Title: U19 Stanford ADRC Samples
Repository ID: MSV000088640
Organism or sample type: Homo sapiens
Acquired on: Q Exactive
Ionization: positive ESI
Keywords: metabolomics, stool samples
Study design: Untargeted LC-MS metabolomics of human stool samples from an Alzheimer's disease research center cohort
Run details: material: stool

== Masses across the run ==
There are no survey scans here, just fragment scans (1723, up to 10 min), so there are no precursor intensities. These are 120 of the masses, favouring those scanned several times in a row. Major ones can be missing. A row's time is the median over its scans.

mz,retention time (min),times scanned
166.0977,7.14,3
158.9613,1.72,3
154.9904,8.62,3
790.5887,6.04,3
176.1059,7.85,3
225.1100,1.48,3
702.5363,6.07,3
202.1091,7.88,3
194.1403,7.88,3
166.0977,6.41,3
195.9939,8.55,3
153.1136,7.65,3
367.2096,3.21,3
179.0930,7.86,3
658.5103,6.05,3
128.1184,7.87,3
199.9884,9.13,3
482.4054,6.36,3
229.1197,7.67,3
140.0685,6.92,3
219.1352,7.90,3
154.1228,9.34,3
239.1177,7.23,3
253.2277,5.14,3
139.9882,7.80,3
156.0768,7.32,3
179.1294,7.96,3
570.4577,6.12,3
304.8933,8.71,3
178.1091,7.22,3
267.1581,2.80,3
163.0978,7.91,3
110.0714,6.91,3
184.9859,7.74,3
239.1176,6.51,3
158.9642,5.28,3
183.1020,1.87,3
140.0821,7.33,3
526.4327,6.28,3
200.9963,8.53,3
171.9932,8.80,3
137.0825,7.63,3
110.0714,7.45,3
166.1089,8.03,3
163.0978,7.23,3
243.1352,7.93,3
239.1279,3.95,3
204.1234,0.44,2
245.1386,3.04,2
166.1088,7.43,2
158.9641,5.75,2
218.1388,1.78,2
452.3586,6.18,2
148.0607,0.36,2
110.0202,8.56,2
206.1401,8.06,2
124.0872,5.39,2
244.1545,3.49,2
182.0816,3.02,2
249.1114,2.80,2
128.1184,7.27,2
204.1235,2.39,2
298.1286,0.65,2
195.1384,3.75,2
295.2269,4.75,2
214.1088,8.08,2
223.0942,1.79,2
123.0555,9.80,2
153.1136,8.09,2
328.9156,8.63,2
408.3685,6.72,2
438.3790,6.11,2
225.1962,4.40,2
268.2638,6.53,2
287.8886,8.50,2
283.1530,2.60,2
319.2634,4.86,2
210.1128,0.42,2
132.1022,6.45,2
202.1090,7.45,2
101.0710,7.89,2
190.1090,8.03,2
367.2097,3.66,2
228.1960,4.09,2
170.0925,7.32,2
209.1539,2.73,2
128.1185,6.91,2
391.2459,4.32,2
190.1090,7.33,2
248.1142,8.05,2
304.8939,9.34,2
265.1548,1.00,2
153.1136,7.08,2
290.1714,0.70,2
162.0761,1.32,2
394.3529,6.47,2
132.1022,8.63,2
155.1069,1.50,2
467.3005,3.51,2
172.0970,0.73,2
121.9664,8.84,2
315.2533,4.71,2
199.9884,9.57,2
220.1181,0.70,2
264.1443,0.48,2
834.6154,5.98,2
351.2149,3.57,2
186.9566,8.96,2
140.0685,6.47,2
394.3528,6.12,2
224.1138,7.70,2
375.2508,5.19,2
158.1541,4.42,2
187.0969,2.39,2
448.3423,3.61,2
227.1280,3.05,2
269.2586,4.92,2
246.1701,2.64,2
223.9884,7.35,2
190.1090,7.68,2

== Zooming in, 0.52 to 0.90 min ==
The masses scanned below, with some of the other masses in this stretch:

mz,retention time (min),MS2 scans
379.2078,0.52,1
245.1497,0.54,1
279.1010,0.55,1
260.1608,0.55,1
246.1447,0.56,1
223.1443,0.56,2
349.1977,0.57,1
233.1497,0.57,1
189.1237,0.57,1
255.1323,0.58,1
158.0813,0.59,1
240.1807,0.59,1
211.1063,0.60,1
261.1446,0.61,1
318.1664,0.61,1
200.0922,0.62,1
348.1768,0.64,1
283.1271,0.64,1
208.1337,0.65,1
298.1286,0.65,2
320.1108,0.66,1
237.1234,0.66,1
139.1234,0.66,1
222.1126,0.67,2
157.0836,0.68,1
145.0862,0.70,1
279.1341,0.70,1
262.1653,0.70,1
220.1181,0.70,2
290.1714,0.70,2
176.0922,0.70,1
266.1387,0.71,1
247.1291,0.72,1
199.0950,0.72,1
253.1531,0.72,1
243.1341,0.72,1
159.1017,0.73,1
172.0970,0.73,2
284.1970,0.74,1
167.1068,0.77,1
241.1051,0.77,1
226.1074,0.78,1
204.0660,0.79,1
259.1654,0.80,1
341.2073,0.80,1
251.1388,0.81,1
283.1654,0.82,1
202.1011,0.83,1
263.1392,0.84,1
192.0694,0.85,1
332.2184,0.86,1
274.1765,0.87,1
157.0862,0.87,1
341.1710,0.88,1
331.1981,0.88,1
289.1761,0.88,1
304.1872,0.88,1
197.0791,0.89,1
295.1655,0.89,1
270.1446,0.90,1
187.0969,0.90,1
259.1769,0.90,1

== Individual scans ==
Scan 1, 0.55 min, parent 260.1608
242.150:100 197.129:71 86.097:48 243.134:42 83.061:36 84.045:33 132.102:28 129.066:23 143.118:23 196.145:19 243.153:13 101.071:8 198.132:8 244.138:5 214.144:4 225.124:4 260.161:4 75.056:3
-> C11H22N3O4+; most likely C11H21N3O4 as [M+H]+. No structure assigned. Likely class: Carboxylic acids and derivatives.
Peak assignments: 260.161 = precursor | 243.134 = C11H19N2O4+ (loss of NH3) | 242.150 = C11H20N3O3+ (loss of H2O) | 225.124 = C11H17N2O3+ (loss of H2O + NH3) | 197.129 = C10H17N2O2+ (loss of CH5NO2) | 196.145 = C10H18N3O+ (loss of CH2O2 + H2O) | 143.118 = C7H15N2O+ | 132.102 = C6H14NO2+ | 129.066 = C5H9N2O2+ | 101.071 = C4H9N2O+ | 86.097 = C5H12N+ | 84.045 = C4H6NO+ | 83.061 = C4H7N2+
Chance of each structure for C11H21N3O4 [M+H]+: Gln-Ile, CCC(C)C(NC(=O)C(N)CCC(N)=O)C(=O)O 0.10 | Gln-Leu, CC(C)CC(NC(=O)C(N)CCC(N)=O)C(=O)O 0.06 | none of these 0.84

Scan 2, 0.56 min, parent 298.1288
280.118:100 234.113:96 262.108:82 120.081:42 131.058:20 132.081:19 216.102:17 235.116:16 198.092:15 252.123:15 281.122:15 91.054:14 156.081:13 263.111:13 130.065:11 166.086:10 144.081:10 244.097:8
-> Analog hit: a known compound | O=CC(NC(Cc1ccccc1)C(=O)O)C(O)C(O)C(O)CO | [M+H]+ | delta -30.0106 | -CH2O. That gives C14H19NO6 ([M+H]+). The formula is firmer than the structure.
Peak assignments: 280.118 = C14H18NO5+ (loss of H2O) | 262.108 = C14H16NO4+ (loss of 2 H2O) | 252.123 = C13H18NO4+ (loss of CH2O2) | 244.097 = C14H14NO3+ (loss of 3 H2O) | 234.113 = C13H16NO3+ (loss of CH2O2 + H2O) | 216.102 = C13H14NO2+ | 198.092 = C13H12NO+ | 166.086 = C9H12NO2+ | 156.081 = C11H10N+ | 144.081 = C10H10N+ | 132.081 = C9H10N+ | 130.065 = C9H8N+ | 120.081 = C8H10N+ | 91.054 = C7H7+

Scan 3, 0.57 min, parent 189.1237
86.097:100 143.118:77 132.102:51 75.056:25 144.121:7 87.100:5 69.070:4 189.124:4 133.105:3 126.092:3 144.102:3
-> C8H17N2O3+; most likely C8H16N2O3 as [M+H]+. No structure assigned.
Peak assignments: 189.124 = precursor | 143.118 = C7H15N2O+ (loss of CH2O2) | 132.102 = C6H14NO2+ (loss of C2H3NO) | 86.097 = C5H12N+ | 75.056 = C2H7N2O+ | 69.070 = C5H9+
Chance of each structure for C8H16N2O3 [M+H]+: Gly-Ile, CCC(C)C(NC(=O)CN)C(=O)O 0.15 | Gly-Leu, CC(C)CC(NC(=O)CN)C(=O)O 0.12 | none of these 0.73

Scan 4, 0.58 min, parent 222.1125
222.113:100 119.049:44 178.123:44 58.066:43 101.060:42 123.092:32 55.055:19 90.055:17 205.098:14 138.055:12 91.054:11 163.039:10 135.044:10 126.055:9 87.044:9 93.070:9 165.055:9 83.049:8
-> Ion formula C12H16NO3+; adduct and structure open.
Peak assignments: 222.113 = precursor | 178.123 = C11H16NO+ (loss of CO2) | 165.055 = C9H9O3+ (loss of C3H7N) | 163.039 = C9H7O3+ (loss of C3H9N) | 138.055 = C7H8NO2+ (loss of C5H8O) | 135.044 = C8H7O2+ (loss of C4H9NO) | 126.055 = C6H8NO2+ (loss of C6H8O) | 119.049 = C8H7O+ | 101.060 = C5H9O2+ | 93.070 = C7H9+ | 91.054 = C7H7+ | 90.055 = C3H8NO2+ | 87.044 = C4H7O2+ | 83.049 = C5H7O+ | 58.066 = C3H8N+ | 55.055 = C4H7+

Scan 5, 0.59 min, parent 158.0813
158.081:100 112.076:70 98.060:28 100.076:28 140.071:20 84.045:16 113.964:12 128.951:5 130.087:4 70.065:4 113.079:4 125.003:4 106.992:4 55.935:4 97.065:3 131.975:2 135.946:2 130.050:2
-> C7H12NO3+; most likely C7H11NO3 as [M+H]+. No structure assigned.
Peak assignments: 158.081 = precursor | 140.071 = C7H10NO2+ (loss of H2O) | 130.087 = C6H12NO2+ (loss of CO) | 112.076 = C6H10NO+ (loss of CH2O2) | 100.076 = C5H10NO+ (loss of C2H2O2) | 98.060 = C5H8NO+ (loss of C2H4O2) | 84.045 = C4H6NO+ (loss of C3H6O2) | 70.065 = C4H8N+ (loss of C3H4O3)
Chance of each structure for C7H11NO3 [M+H]+: 1-ethyl-5-oxopyrrolidine-2-carboxylic acid, CCN1C(=O)CCC1C(=O)O 0.16 | N-acetylproline, CC(=O)N1CCCC1C(=O)O 0.03 | none of these 0.81

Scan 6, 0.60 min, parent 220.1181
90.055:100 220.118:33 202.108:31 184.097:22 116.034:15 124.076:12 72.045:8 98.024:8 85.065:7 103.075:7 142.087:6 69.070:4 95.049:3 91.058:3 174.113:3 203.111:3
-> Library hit: pantothenic acid; C9H17NO5; [M+H]+; CC(C)(CO)C(O)C(=O)NCCC(=O)O.
Peak assignments: 220.118 = precursor | 202.108 = C9H16NO4+ (loss of H2O) | 184.097 = C9H14NO3+ (loss of 2 H2O) | 174.113 = C8H16NO3+ (loss of CH2O2) | 142.087 = C7H12NO2+ (loss of C2H6O3) | 124.076 = C7H10NO+ | 116.034 = C4H6NO3+ from *C(=O)NCCC(=O)O | 103.075 = C5H11O2+ from *C(O)C(C)(C)CO | 98.024 = C4H4NO2+ | 95.049 = C6H7O+ | 90.055 = C3H8NO2+ | 85.065 = C5H9O+ | 72.045 = C3H6NO+ | 69.070 = C5H9+

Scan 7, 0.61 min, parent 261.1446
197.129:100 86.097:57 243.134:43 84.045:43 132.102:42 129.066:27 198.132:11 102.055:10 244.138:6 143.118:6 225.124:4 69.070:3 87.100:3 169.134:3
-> C11H21N2O5+; most likely C11H20N2O5 as [M+H]+. No structure assigned. Likely class: Carboxylic acids and derivatives.
Peak assignments: 243.134 = C11H19N2O4+ (loss of H2O) | 225.124 = C11H17N2O3+ (loss of 2 H2O) | 197.129 = C10H17N2O2+ (loss of CH2O2 + H2O) | 143.118 = C7H15N2O+ | 132.102 = C6H14NO2+ | 129.066 = C5H9N2O2+ | 102.055 = C4H8NO2+ | 86.097 = C5H12N+ | 84.045 = C4H6NO+
Chance of each structure for C11H20N2O5 [M+H]+: glutamylisoleucine, CCC(C)C(NC(=O)C(N)CCC(=O)O)C(=O)O 0.43 | Glu-Leu, CC(C)CC(NC(=O)C(N)CCC(=O)O)C(=O)O 0.03 | gamma-Glu-Ile, CCC(C)C(NC(=O)CCC(N)C(=O)O)C(=O)O 0.03 | none of these 0.51

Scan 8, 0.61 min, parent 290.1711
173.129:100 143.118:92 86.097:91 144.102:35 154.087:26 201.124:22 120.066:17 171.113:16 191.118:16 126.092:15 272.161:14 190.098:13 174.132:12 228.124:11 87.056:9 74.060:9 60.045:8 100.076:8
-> C12H24N3O5+; most likely C12H23N3O5 as [M+H]+. No structure assigned.
Peak assignments: 272.161 = C12H22N3O4+ (loss of H2O) | 228.124 = C11H18NO4+ (loss of CH6N2O) | 201.124 = C9H17N2O3+ (loss of C3H7NO2) | 191.118 = C11H15N2O+ | 190.098 = C10H12N3O+ | 173.129 = C8H17N2O2+ | 171.113 = C8H15N2O2+ | 154.087 = C8H12NO2+ | 144.102 = C7H14NO2+ | 143.118 = C7H15N2O+ | 126.092 = C7H12NO+ | 120.066 = C4H10NO3+ | 100.076 = C5H10NO+ | 87.056 = C3H7N2O+ | 86.097 = C5H12N+ | 74.060 = C3H8NO+ | 60.045 = C2H6NO+

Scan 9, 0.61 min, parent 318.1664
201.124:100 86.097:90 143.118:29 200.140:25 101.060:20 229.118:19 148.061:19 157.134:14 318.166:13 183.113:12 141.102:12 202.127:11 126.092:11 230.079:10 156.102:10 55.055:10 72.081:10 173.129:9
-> C13H24N3O6+; most likely C13H23N3O6 as [M+H]+. No structure assigned.
Peak assignments: 318.166 = precursor | 230.079 = C10H14O6+• | 229.118 = C10H17N2O4+ (loss of C3H7NO2) | 201.124 = C9H17N2O3+ | 200.140 = C9H18N3O2+ | 183.113 = C9H15N2O2+ | 173.129 = C8H17N2O2+ | 157.134 = C8H17N2O+ | 156.102 = C8H14NO2+ | 148.061 = C5H10NO4+ | 143.118 = C7H15N2O+ | 141.102 = C7H13N2O+ | 126.092 = C7H12NO+ | 101.060 = C5H9O2+ | 86.097 = C5H12N+ | 72.081 = C4H10N+ | 55.055 = C4H7+

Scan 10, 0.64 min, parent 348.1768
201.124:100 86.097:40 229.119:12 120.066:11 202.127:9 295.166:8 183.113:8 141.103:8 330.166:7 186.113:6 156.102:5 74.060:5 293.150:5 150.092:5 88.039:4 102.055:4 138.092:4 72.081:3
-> C14H26N3O7+; most likely C14H25N3O7 as [M+H]+. No structure assigned.
Peak assignments: 330.166 = C14H24N3O6+ (loss of H2O) | 229.119 = C10H17N2O4+ | 201.124 = C9H17N2O3+ | 186.113 = C9H16NO3+ | 183.113 = C9H15N2O2+ | 156.102 = C8H14NO2+ | 150.092 = C9H12NO+ | 141.103 = C7H13N2O+ | 120.066 = C4H10NO3+ | 86.097 = C5H12N+ | 74.060 = C3H8NO+

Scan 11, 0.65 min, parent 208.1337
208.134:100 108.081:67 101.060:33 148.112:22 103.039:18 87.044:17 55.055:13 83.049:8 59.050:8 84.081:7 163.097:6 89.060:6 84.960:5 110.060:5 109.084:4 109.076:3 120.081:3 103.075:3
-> Ion formula C12H18NO2+; adduct and structure open.
Peak assignments: 208.134 = precursor | 148.112 = C10H14N+ (loss of C2H4O2) | 120.081 = C8H10N+ (loss of C4H8O2) | 110.060 = C6H8NO+ (loss of C6H10O) | 108.081 = C7H10N+ | 101.060 = C5H9O2+ | 87.044 = C4H7O2+ | 84.081 = C5H10N+ | 83.049 = C5H7O+ | 59.050 = C3H7O+ | 55.055 = C4H7+

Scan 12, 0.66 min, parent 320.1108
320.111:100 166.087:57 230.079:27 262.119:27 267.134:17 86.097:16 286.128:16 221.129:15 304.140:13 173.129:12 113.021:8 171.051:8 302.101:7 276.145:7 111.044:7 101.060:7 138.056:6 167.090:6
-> Elutes with scan 2, and together they fit one molecule, C14H19NO6, as [M+H]+ there and [M+Na]+ here. So this ion is probably C14H19NNaO6+.
Peak assignments: 320.111 = precursor | 302.101 = C14H17NNaO5+ (loss of H2O) | 262.119 = C13H19NaO4+• | 230.079 = C11H13NNaO3+ (loss of C3H6O3) | 166.087 = C9H12NO2+ | 138.056 = C7H8NO2+ | 113.021 = C3H6NaO3+ | 111.044 = C6H7O2+ | 101.060 = C5H9O2+ | 86.097 = C5H12N+

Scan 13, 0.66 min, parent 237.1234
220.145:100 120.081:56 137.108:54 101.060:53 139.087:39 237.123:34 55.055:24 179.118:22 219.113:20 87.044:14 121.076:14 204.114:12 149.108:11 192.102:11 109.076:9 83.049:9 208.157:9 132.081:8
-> C12H17N2O3+; most likely C12H16N2O3 as [M+H]+. No structure assigned.
Peak assignments: 237.123 = precursor | 219.113 = C12H15N2O2+ (loss of H2O) | 192.102 = C11H14NO2+ (loss of CH3NO) | 179.118 = C10H15N2O+ (loss of C2H2O2) | 149.108 = C9H13N2+ (loss of C3H4O3) | 139.087 = C7H11N2O+ (loss of C5H6O2) | 137.108 = C8H13N2+ | 132.081 = C9H10N+ | 121.076 = C7H9N2+ | 120.081 = C8H10N+ | 109.076 = C6H9N2+ | 101.060 = C5H9O2+ | 87.044 = C4H7O2+ | 83.049 = C5H7O+ | 55.055 = C4H7+

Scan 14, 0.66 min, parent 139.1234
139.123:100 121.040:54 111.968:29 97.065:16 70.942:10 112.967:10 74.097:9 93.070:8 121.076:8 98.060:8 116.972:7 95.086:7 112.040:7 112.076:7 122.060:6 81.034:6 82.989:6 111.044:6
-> Tentative composition C8H15N2+. The call may need more than this one scan.

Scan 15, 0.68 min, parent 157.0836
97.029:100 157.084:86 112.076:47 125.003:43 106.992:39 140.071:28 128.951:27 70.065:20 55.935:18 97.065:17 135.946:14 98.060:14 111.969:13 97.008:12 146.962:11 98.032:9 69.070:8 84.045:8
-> Fragments with one fitting formula: 112.076 C6H10NO+, 98.060 C5H8NO+, 97.029 C5H5O2+, 84.045 C4H6NO+. No formula scored well. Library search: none.

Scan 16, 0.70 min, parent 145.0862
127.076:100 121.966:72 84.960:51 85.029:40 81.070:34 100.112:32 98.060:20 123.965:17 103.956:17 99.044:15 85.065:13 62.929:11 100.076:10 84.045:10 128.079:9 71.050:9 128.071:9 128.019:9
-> C7H13O3+; most likely C7H12O3 as [M+H]+. No structure assigned. Some main peaks are unassigned, so the spectrum may be mixed.

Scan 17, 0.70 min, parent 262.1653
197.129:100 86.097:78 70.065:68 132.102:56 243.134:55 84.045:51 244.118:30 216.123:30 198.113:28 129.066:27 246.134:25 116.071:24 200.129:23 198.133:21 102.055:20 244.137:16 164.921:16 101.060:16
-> C12H24NO5+; most likely C12H23NO5 as [M+H]+. No structure assigned. A better scan would help confirm this.
Peak assignments: 246.134 = C11H20NO5+ (loss of CH4) | 216.123 = C10H18NO4+ (loss of C2H6O) | 200.129 = C10H18NO3+ (loss of C2H6O2) | 198.113 = C10H16NO3+ | 132.102 = C6H14NO2+ | 116.071 = C5H10NO2+ | 102.055 = C4H8NO2+ | 101.060 = C5H9O2+ | 86.097 = C5H12N+ | 84.045 = C4H6NO+ | 70.065 = C4H8N+

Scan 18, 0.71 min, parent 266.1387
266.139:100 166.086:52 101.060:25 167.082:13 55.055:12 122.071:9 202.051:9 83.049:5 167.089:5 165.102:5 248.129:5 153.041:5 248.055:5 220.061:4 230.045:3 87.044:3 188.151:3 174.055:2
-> Tentative composition C14H20NO4+. A better scan would help confirm this.
Peak assignments: 266.139 = precursor | 248.129 = C14H18NO3+ (loss of H2O) | 166.086 = C9H12NO2+ | 101.060 = C5H9O2+ | 87.044 = C4H7O2+ | 83.049 = C5H7O+ | 55.055 = C4H7+

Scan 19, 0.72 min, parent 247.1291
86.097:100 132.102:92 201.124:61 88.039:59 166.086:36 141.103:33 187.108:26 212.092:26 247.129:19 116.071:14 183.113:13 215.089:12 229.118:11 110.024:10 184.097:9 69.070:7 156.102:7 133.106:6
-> C10H19N2O5+; most likely C10H18N2O5 as [M+H]+. No structure assigned.
Peak assignments: 247.129 = precursor | 229.118 = C10H17N2O4+ (loss of H2O) | 212.092 = C10H14NO4+ (loss of H2O + NH3) | 201.124 = C9H17N2O3+ (loss of CH2O2) | 187.108 = C8H15N2O3+ (loss of C2H4O2) | 184.097 = C9H14NO3+ (loss of CH5NO2) | 183.113 = C9H15N2O2+ (loss of CH2O2 + H2O) | 166.086 = C9H12NO2+ | 156.102 = C8H14NO2+ (loss of C2H5NO3) | 141.103 = C7H13N2O+ | 132.102 = C6H14NO2+ | 116.071 = C5H10NO2+ | 110.024 = C5H4NO2+ | 88.039 = C3H6NO2+ | 86.097 = C5H12N+ | 69.070 = C5H9+

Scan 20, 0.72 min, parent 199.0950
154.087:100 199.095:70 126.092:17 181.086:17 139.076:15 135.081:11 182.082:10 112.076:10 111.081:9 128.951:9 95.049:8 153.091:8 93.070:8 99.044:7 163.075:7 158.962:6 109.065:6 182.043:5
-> Fragments with one fitting formula: 154.087 C8H12NO2+, 139.076 C8H11O2+, 135.081 C9H11O+, 126.092 C7H12NO+, 111.081 C7H11O+, 109.065 C7H9O+, 99.044 C5H7O2+, 95.049 C6H7O+, 93.070 C7H9+. No formula scored well. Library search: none.

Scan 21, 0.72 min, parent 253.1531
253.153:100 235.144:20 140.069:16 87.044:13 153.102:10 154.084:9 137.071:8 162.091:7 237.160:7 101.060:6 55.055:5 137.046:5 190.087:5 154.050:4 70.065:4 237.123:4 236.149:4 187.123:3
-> C11H22N2NaO3+; most likely C11H22N2O3 as [M+Na]+. No structure assigned. Likely class: Carboxylic acids and derivatives. A better scan would help confirm this.
Peak assignments: 253.153 = precursor | 162.091 = C10H12NO+ | 154.084 = C6H13NNaO2+ (loss of C5H9NO) | 153.102 = C8H13N2O+ | 140.069 = C5H11NNaO2+ | 137.071 = C7H9N2O+ | 101.060 = C5H9O2+ | 87.044 = C4H7O2+ | 70.065 = C4H8N+ | 55.055 = C4H7+

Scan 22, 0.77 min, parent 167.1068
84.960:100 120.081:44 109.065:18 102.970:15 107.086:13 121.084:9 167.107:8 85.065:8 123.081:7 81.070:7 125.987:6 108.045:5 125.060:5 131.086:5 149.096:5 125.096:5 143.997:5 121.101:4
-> Losses from the precursor: C2H4O2 to 107.086. Fragments with one fitting formula: 149.096 C10H13O+, 125.096 C8H13O+, 125.060 C7H9O2+, 123.081 C8H11O+, 120.081 C8H10N+, 109.065 C7H9O+, 108.045 C6H6NO+, 107.086 C8H11+, 85.065 C5H9O+, 81.070 C6H9+. No formula scored well. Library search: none.

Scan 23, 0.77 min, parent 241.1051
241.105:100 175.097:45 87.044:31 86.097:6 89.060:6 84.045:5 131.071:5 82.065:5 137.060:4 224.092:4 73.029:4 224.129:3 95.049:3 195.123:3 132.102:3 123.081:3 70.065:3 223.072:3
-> Fragments with one fitting formula: 132.102 C6H14NO2+, 131.071 C6H11O3+, 89.060 C4H9O2+, 87.044 C4H7O2+, 86.097 C5H12N+, 84.045 C4H6NO+, 82.065 C5H8N+, 73.029 C3H5O2+, 70.065 C4H8N+. No formula scored well. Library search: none.

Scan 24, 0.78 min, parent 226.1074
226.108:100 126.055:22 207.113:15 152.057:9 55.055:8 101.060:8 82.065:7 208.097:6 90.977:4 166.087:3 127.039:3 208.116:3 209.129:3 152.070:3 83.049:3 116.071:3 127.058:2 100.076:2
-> C11H16NO4+; most likely C11H15NO4 as [M+H]+. No structure assigned. A better scan would help confirm this.
Peak assignments: 226.108 = precursor | 208.097 = C11H14NO3+ (loss of H2O) | 166.087 = C9H12NO2+ (loss of C2H4O2) | 152.070 = C8H10NO2+ (loss of C3H6O2) | 127.039 = C6H7O3+ (loss of C5H9NO) | 126.055 = C6H8NO2+ | 116.071 = C5H10NO2+ | 101.060 = C5H9O2+ | 100.076 = C5H10NO+ | 83.049 = C5H7O+ | 82.065 = C5H8N+ | 55.055 = C4H7+

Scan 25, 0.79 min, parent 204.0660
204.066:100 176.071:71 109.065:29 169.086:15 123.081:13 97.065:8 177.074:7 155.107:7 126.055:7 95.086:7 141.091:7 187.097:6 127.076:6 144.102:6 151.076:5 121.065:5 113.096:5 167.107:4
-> Tentative composition C11H10NO3+. Possibly formed in the source.

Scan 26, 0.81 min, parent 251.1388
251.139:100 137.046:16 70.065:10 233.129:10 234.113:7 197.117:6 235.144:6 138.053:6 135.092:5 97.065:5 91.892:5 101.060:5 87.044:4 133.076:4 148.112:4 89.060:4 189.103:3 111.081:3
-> Tentative composition C13H19N2O3+. A better scan would help confirm this.
Peak assignments: 251.139 = precursor | 234.113 = C13H16NO3+ (loss of NH3) | 233.129 = C13H17N2O2+ (loss of H2O) | 197.117 = C11H17O3+ (loss of C2H2N2) | 189.103 = C11H13N2O+ (loss of C2H6O2) | 148.112 = C10H14N+ | 135.092 = C8H11N2+ | 133.076 = C8H9N2+ | 111.081 = C7H11O+ | 101.060 = C5H9O2+ | 97.065 = C6H9O+ | 87.044 = C4H7O2+ | 70.065 = C4H8N+
Chance of each structure for C13H19N2O3 [M]+: O=C(O)CNC(=O)CCCCC[n+]1ccccc1 (in silico) 0.13 | none of these 0.87

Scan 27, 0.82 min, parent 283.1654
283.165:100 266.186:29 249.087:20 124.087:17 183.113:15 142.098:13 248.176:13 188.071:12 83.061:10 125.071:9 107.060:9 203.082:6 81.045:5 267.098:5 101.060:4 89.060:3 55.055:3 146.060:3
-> Ion formula C14H23N2O4+; adduct and structure open. A better scan would help confirm this.

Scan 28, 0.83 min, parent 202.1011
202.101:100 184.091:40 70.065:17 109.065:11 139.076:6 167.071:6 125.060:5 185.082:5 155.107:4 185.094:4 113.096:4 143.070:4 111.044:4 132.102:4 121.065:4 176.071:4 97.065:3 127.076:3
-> Tentative composition C8H16N3OS+.
Peak assignments: 202.101 = precursor | 184.091 = C8H14N3S+ (loss of H2O) | 113.096 = C7H13O+ (loss of CH3N3S) | 109.065 = C7H9O+ (loss of CH7N3S) | 97.065 = C6H9O+ | 70.065 = C4H8N+

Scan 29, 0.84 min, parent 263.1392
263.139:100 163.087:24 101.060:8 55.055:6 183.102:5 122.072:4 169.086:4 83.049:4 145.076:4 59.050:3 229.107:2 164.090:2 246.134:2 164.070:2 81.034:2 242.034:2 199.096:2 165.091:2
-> Tentative composition C14H19N2O3+. A better scan would help confirm this.
Peak assignments: 263.139 = precursor | 183.102 = C10H15O3+ (loss of C4H4N2) | 169.086 = C9H13O3+ (loss of C5H6N2) | 164.070 = C9H10NO2+ (loss of C5H9NO) | 163.087 = C9H11N2O+ | 145.076 = C9H9N2+ | 101.060 = C5H9O2+ | 83.049 = C5H7O+ | 81.034 = C5H5O+ | 59.050 = C3H7O+ | 55.055 = C4H7+

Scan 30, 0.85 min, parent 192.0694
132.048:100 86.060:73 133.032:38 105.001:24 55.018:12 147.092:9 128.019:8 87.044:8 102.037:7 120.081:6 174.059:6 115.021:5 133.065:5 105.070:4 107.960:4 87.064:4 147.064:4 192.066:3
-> [M+H]+ of C7H13NO3S, probably 3-(2-acetamidoethylsulfanyl)propanoic acid, CC(=O)NCCSCCC(=O)O.
Peak assignments: 174.059 = C7H12NO2S+ (loss of H2O) | 133.032 = C5H9O2S+ from *CCSCCC(=O)O | 132.048 = C5H10NOS+ from *CSCCNC(C)=O | 115.021 = C5H7OS+ (loss of C2H7NO2) | 105.001 = C3H5O2S+ (loss of C4H9NO) | 102.037 = C4H8NS+ (loss of C3H6O3) | 87.044 = C4H7O2+ | 86.060 = C4H8NO+ from *CCNC(C)=O | 55.018 = C3H3O+
Chance of each structure for C7H13NO3S [M+H]+: 3-(2-acetamidoethylsulfanyl)propanoic acid, CC(=O)NCCSCCC(=O)O 0.71 | none of these 0.29

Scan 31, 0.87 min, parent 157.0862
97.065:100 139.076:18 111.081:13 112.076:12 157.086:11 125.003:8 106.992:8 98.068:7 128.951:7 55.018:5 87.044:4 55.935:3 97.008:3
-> C8H13O3+; most likely C8H12O3 as [M+H]+. No structure assigned. A better scan would help confirm this.
Peak assignments: 157.086 = precursor | 139.076 = C8H11O2+ (loss of H2O) | 111.081 = C7H11O+ (loss of CH2O2) | 97.065 = C6H9O+ (loss of C2H4O2) | 55.018 = C3H3O+

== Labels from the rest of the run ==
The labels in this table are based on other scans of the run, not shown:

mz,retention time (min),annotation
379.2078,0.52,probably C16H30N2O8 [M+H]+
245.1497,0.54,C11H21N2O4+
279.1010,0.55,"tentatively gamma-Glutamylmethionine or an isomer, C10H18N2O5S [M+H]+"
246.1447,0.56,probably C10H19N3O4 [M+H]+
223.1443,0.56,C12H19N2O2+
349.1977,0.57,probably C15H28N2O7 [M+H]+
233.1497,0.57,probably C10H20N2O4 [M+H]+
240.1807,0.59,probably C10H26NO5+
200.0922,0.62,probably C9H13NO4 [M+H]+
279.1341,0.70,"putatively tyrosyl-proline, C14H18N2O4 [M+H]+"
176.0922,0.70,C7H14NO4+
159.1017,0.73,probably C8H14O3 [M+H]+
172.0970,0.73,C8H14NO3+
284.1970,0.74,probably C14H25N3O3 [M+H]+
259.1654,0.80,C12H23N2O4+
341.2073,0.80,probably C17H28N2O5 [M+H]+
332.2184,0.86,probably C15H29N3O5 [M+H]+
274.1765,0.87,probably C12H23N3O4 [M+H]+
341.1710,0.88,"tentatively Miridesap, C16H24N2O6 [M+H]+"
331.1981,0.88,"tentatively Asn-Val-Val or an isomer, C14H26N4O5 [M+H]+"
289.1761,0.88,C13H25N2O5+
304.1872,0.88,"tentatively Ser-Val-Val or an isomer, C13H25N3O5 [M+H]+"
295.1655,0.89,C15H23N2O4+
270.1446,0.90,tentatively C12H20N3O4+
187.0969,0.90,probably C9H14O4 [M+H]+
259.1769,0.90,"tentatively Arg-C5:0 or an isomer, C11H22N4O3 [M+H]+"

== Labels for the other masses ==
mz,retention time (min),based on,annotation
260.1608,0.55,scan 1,probably C11H21N3O4 [M+H]+
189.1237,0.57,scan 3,probably C8H16N2O3 [M+H]+
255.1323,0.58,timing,probably [M+Na]+ of the molecule that gives 233.1497 (C10H20N2O4)
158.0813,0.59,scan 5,probably C7H11NO3 [M+H]+
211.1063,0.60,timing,probably [M+Na]+ of the molecule that gives 189.1237 (C8H16N2O3)
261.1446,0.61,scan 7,probably C11H20N2O5 [M+H]+
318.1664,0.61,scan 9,probably C13H23N3O6 [M+H]+
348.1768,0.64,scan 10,probably C14H25N3O7 [M+H]+
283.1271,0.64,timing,probably [M+Na]+ of the molecule that gives 261.1446 (C11H20N2O5)
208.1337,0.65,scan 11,C12H18NO2+
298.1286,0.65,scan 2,probably C14H19NO6 [M+H]+
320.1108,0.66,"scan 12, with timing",probably [M+Na]+ of the molecule that gives 298.1286 (C14H19NO6)
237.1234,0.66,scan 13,probably C12H16N2O3 [M+H]+
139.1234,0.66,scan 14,tentatively C8H15N2+
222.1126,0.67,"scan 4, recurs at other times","C12H16NO3+ (perhaps background, or a peak's tail)"
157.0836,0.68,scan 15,unknown
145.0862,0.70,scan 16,probably C7H12O3 [M+H]+ (the spectrum may be mixed)
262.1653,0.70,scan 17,probably C12H23NO5 [M+H]+
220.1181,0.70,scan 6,"putatively pantothenic acid, C9H17NO5 [M+H]+"
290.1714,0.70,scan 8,probably C12H23N3O5 [M+H]+
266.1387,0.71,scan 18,tentatively C14H20NO4+
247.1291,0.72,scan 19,probably C10H18N2O5 [M+H]+
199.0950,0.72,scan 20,unknown
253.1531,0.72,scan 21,probably C11H22N2O3 [M+Na]+
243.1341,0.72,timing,probably [M+NH4]+ of the molecule that gives 226.1074 (C11H15NO4)
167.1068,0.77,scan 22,unknown
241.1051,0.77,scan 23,unknown
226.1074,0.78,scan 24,probably C11H15NO4 [M+H]+
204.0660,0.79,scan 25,tentatively C11H10NO3+
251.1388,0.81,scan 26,tentatively C13H19N2O3+
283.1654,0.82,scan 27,probably C14H23N2O4+
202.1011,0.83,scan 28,tentatively C8H16N3OS+
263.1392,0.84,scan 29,tentatively C14H19N2O3+
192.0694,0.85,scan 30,"likely 3-(2-acetamidoethylsulfanyl)propanoic acid, C7H13NO3S [M+H]+"
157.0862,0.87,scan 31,probably C8H12O3 [M+H]+
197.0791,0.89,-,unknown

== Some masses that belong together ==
- At 0.57 min, 2 masses probably come from one molecule, C10H20N2O4: 233.1497 [M+H]+ and 255.1323 [M+Na]+.
- At 0.57 min, 2 masses probably come from one molecule, C8H16N2O3: 189.1237 [M+H]+ and 211.1063 [M+Na]+.
- At 0.61 min, 2 masses probably come from one molecule, C11H20N2O5: 261.1446 [M+H]+ and 283.1271 [M+Na]+.
- At 0.65 min, 2 masses probably come from one molecule, C14H19NO6: 298.1286 [M+H]+ and 320.1108 [M+Na]+.
- At 0.78 min, 2 masses probably come from one molecule, C11H15NO4: 226.1074 [M+H]+ and 243.1341 [M+NH4]+.